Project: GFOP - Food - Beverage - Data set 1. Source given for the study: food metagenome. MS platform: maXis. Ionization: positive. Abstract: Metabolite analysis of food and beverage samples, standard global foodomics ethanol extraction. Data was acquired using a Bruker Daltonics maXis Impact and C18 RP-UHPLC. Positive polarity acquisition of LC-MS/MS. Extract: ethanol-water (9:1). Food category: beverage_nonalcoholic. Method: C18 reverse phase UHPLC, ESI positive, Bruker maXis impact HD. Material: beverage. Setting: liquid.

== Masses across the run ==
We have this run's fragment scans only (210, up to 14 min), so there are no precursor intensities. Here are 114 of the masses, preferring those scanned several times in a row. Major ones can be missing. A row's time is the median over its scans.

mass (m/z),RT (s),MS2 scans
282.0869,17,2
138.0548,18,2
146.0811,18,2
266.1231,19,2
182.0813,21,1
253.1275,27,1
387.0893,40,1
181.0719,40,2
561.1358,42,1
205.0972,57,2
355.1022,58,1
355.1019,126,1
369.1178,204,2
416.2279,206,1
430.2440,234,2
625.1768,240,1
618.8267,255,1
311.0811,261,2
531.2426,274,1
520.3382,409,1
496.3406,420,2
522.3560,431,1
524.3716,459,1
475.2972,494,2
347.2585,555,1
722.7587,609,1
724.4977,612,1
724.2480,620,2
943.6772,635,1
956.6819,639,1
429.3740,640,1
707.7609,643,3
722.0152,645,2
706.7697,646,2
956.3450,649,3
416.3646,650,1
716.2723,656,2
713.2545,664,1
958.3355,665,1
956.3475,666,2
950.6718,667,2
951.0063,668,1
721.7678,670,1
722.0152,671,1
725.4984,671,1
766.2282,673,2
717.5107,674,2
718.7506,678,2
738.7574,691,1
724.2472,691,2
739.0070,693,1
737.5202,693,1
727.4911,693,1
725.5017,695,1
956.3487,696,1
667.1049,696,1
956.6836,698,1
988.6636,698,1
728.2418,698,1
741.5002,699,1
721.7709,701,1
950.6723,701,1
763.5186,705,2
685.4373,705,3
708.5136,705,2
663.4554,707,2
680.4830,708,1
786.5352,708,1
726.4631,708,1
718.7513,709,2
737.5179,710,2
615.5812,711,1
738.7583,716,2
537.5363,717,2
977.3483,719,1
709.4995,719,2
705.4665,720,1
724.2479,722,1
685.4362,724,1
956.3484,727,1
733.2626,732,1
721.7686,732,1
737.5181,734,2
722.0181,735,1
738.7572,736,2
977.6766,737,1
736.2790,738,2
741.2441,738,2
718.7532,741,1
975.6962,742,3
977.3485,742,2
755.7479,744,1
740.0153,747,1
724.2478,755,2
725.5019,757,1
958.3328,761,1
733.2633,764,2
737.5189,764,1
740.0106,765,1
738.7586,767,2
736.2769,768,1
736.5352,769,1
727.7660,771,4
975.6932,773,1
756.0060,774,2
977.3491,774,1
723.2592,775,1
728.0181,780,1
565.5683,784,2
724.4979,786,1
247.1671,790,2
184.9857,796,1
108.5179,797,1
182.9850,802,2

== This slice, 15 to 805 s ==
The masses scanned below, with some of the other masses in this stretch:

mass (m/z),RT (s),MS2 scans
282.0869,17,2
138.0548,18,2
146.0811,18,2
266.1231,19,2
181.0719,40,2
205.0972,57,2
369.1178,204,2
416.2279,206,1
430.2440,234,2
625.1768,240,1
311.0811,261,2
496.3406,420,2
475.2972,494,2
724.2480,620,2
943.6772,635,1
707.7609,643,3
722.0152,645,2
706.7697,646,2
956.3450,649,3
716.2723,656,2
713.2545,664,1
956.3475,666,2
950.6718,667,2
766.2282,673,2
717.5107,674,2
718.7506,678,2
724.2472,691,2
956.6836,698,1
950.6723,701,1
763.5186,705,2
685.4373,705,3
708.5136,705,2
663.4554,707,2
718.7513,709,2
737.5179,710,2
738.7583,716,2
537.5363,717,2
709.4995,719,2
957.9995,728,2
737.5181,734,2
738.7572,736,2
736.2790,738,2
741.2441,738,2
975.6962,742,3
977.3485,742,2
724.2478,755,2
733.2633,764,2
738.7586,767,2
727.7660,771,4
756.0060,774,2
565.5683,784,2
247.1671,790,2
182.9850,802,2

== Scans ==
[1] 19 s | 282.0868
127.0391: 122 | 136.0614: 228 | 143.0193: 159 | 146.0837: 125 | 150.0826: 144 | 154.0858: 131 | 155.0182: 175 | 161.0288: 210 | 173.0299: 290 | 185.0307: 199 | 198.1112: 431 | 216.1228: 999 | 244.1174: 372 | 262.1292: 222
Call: Fragments with one fitting formula: 127.0391 C6H7O3+. No formula scored well. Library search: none.

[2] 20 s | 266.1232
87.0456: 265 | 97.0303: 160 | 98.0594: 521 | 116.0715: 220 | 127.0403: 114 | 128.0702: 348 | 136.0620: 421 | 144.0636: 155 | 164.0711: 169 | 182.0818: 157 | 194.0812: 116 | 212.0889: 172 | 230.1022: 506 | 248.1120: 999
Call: Likely formula C10H19NO7 ([M+H]+, ion C10H20NO7+).

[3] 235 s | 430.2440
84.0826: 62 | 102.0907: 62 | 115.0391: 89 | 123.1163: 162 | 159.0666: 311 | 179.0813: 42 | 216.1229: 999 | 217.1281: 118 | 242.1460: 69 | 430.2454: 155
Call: Likely COC(=O)CCC(=O)OCCN1C(C)(C)CC(OC(=O)CCC(=O)OC)CC1(C)C (C21H35NO8, [M+H]+). Class: Carboxylic acids and derivatives.
Assigned peaks:
430.2454: C21H36NO8+ precursor
216.1229: C10H18NO4+
123.1163: C9H15+
115.0391: C5H7O3+ (*C(=O)CCC(=O)OC)
102.0907: C5H12NO+
Possible structures for C21H35NO8 [M+H]+ (probability):
COC(=O)CCC(=O)OCCN1C(C)(C)CC(OC(=O)CCC(=O)OC)CC1(C)C, p=77%
other, p=23%

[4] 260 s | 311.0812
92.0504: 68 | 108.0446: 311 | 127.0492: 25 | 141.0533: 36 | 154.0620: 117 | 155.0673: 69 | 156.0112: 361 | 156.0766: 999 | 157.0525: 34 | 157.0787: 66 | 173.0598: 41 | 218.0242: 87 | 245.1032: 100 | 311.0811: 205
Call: Likely Sulfadimethoxine, COc1cc(NS(=O)(=O)c2ccc(N)cc2)nc(OC)n1 (C12H14N4O4S, [M+H]+).
Assigned peaks:
311.0811: C12H15N4O4S+ precursor
245.1032: C12H13N4O2+ (loss of H2O2S)
218.0242: C6H8N3O4S+ (*S(=O)(=O)Nc1cc(OC)nc(OC)n1)
156.0766: C6H10N3O2+ (*Nc1cc(OC)nc(OC)n1)
156.0112: C6H6NO2S+ (*S(=O)(=O)c1ccc(N)cc1)
154.0620: C6H8N3O2+ (*Nc1cc(OC)nc(OC)n1)
108.0446: C6H6NO+
92.0504: C6H6N+ (*c1ccc(N)cc1)
Possible structures for C12H14N4O4S [M+H]+ (probability):
Sulfadimethoxine, COc1cc(NS(=O)(=O)c2ccc(N)cc2)nc(OC)n1, p=79%
sulphamoprine, COc1cc(OC)nc(NS(=O)(=O)c2ccc(N)cc2)n1, p=9%
Sulfadoxine, COc1ncnc(NS(=O)(=O)c2ccc(N)cc2)c1OC, p=5%
other, p=7%

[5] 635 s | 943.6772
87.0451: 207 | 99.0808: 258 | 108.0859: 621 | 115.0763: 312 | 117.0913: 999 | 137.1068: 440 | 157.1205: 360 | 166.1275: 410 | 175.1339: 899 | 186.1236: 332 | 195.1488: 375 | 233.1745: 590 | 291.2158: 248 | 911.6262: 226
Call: Fragments with one fitting formula: 137.1068 C8H13N2+, 117.0913 C6H13O2+, 99.0808 C6H11O+. No formula scored well. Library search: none.

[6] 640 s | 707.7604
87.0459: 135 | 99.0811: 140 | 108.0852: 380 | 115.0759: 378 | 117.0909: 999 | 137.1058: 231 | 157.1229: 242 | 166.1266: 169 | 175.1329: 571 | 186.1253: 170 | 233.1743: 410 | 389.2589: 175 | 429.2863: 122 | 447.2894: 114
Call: Fragments with one fitting formula: 157.1229 C9H17O2+, 115.0759 C6H11O2+, 99.0811 C6H11O+. No formula scored well. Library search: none.

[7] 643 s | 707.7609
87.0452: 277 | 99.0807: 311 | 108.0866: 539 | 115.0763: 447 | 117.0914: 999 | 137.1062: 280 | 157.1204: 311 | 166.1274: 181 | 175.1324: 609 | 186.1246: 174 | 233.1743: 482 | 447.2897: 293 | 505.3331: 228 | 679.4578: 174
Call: Fragments with one fitting formula: 117.0914 C6H13O2+, 99.0807 C6H11O+. No formula scored well. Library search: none.

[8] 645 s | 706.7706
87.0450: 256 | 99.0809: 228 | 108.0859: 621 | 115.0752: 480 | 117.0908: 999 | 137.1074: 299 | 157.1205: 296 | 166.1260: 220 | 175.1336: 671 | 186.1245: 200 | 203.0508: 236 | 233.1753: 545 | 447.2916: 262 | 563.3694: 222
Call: Fragments with one fitting formula: 137.1074 C8H13N2+, 99.0809 C6H11O+. No formula scored well. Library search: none.

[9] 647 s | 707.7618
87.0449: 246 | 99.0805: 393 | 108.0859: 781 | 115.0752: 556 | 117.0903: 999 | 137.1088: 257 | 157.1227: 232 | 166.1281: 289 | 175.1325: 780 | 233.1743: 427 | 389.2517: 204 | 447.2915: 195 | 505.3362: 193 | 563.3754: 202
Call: Fragments with one fitting formula: 157.1227 C9H17O2+, 99.0805 C6H11O+, 87.0449 C4H7O2+. No formula scored well. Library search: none.

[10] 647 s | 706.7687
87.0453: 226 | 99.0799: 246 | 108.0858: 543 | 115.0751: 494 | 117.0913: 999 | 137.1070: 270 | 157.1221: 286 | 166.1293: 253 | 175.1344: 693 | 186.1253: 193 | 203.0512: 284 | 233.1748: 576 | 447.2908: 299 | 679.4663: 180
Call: Fragments with one fitting formula: 137.1070 C8H13N2+, 117.0913 C6H13O2+. No formula scored well. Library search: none.

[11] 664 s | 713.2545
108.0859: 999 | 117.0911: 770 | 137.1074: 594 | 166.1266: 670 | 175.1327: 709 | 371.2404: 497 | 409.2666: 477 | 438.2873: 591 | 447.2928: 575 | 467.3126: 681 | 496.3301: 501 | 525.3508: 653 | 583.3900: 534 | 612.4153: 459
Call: Fragments with one fitting formula: 137.1074 C8H13N2+, 117.0911 C6H13O2+. No formula scored well. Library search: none.

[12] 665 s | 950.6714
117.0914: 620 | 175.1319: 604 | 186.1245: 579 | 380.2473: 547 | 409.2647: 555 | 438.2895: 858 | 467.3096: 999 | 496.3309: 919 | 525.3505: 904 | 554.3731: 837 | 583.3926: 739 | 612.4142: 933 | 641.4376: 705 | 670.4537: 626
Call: Fragments with one fitting formula: 117.0914 C6H13O2+. No formula scored well. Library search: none.

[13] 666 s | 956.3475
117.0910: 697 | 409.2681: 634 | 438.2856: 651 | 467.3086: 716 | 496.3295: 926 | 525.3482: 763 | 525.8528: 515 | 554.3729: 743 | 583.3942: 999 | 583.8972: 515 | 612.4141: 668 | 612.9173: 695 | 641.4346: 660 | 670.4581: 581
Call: No formula scored well. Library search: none.

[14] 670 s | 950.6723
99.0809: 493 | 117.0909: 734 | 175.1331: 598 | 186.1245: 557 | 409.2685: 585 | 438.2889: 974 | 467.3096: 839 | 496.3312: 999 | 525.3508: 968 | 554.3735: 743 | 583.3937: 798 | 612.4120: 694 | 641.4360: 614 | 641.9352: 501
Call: Fragments with one fitting formula: 99.0809 C6H11O+. No formula scored well. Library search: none.

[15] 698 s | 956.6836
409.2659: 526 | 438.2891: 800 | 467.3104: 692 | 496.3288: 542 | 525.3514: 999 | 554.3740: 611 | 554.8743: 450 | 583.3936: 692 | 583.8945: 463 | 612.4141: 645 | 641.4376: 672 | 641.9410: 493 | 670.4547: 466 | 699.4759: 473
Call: No formula scored well. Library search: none.

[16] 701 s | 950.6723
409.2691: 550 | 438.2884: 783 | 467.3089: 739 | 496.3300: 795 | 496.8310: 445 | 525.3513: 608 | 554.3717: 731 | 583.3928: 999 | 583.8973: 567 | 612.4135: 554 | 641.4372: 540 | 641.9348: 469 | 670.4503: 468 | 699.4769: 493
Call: No formula scored well. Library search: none.

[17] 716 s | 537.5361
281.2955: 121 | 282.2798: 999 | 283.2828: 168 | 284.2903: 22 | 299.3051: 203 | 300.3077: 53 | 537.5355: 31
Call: Tentatively N-[2-(hexadecanoylamino)ethyl]hexadecanamide, CCCCCCCCCCCCCCCC(=O)NCCNC(=O)CCCCCCCCCCCCCCC or a related isomer (C34H68N2O2, [M+H]+).
Assigned peaks:
537.5355: C34H69N2O2+ precursor
299.3051: C18H39N2O+
282.2798: C18H36NO+
281.2955: C18H37N2+

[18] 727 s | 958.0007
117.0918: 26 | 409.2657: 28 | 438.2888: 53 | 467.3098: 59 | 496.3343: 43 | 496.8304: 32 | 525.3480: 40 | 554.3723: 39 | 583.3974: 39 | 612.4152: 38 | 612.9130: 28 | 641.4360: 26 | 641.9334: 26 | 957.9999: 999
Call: Fragments with one fitting formula: 117.0918 C6H13O2+. No formula scored well. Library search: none.

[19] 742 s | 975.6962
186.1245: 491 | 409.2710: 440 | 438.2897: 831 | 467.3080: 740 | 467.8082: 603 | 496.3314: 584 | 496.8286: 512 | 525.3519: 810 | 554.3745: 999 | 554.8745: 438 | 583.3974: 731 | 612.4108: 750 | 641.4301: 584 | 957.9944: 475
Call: No formula scored well. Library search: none.

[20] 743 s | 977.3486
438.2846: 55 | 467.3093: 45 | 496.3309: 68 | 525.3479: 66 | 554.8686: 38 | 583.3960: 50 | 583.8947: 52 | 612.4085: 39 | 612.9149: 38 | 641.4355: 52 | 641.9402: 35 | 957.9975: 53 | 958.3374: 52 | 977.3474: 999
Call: No formula scored well. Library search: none.

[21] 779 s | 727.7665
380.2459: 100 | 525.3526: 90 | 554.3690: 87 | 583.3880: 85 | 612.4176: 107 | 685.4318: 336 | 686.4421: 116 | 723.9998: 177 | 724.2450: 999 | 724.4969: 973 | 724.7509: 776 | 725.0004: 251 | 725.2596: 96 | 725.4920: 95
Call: No formula scored well. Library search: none.

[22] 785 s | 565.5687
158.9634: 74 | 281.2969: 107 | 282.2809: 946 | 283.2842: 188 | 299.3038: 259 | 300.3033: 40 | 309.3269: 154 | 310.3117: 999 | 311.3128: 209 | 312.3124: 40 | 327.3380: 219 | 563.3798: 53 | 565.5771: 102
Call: Tentatively N-[2-(hexadecanoylamino)ethyl]octadecanamide, CCCCCCCCCCCCCCCCCC(=O)NCCNC(=O)CCCCCCCCCCCCCCC or a related isomer (C36H72N2O2, [M+H]+).

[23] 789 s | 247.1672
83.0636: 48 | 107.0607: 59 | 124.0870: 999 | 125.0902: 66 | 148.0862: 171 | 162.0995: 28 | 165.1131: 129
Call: Ion formula probably C12H19N6+.
Assigned peaks:
165.1131: C8H13N4+ (loss of C4H6N2)
148.0862: C8H10N3+ (loss of C4H9N3)
124.0870: C6H10N3+
107.0607: C6H7N2+

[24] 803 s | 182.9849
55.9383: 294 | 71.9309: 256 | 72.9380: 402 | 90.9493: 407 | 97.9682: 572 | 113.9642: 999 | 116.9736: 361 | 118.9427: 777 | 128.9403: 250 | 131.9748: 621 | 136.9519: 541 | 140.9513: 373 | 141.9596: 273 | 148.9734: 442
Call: Reads as inorganic or metal-containing ion.

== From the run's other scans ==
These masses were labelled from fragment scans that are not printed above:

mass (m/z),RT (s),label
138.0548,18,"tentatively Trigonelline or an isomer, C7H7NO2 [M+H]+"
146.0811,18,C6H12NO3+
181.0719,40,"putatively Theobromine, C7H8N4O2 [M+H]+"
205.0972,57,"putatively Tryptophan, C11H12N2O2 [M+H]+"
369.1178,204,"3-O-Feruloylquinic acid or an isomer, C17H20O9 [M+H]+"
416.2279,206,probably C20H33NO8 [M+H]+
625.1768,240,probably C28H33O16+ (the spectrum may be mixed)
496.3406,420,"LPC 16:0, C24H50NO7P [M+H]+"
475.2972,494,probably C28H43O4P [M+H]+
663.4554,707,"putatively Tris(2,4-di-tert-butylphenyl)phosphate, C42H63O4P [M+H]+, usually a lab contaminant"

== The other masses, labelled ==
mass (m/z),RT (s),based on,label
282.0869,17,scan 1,unknown
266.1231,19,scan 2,probably C10H19NO7 [M+H]+
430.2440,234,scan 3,"likely COC(=O)CCC(=O)OCCN1C(C)(C)CC(OC(=O)CCC(=O)OC)CC1(C)C, C21H35NO8 [M+H]+, usually a lab contaminant"
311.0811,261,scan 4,"likely Sulfadimethoxine, C12H14N4O4S [M+H]+, often an added standard"
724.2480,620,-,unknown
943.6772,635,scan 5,unknown
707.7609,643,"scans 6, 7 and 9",unknown
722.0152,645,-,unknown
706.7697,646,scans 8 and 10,unknown
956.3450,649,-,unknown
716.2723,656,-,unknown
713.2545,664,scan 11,unknown
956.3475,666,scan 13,unknown
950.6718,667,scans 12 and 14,unknown
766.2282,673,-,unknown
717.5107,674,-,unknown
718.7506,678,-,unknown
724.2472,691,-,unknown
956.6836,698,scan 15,unknown
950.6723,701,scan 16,unknown
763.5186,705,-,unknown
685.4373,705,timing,"probably [M+Na]+ of the molecule that gives 663.4554 (putatively Tris(2,4-di-tert-butylphenyl)phosphate), usually a lab contaminant"
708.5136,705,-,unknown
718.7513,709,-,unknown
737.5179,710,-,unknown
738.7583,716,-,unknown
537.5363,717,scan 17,"tentatively N-[2-(hexadecanoylamino)ethyl]hexadecanamide or an isomer, C34H68N2O2 [M+H]+, usually a lab contaminant"
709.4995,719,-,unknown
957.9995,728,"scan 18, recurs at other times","unknown (perhaps background, or a peak's tail)"
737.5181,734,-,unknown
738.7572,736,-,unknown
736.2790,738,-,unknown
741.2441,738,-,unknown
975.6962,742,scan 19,unknown
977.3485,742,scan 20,unknown
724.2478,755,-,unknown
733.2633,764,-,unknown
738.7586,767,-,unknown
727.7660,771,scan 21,unknown
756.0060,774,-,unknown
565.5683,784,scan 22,"tentatively N-[2-(hexadecanoylamino)ethyl]octadecanamide or an isomer, C36H72N2O2 [M+H]+, usually a lab contaminant"
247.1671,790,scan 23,tentatively C12H19N6+
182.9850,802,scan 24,probably an inorganic or metal-containing ion

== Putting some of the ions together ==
- At 707 s, 2 masses probably come from one molecule, putatively Tris(2,4-di-tert-butylphenyl)phosphate (C42H63O4P), usually a lab contaminant: 663.4554 [M+H]+ and 685.4373 [M+Na]+.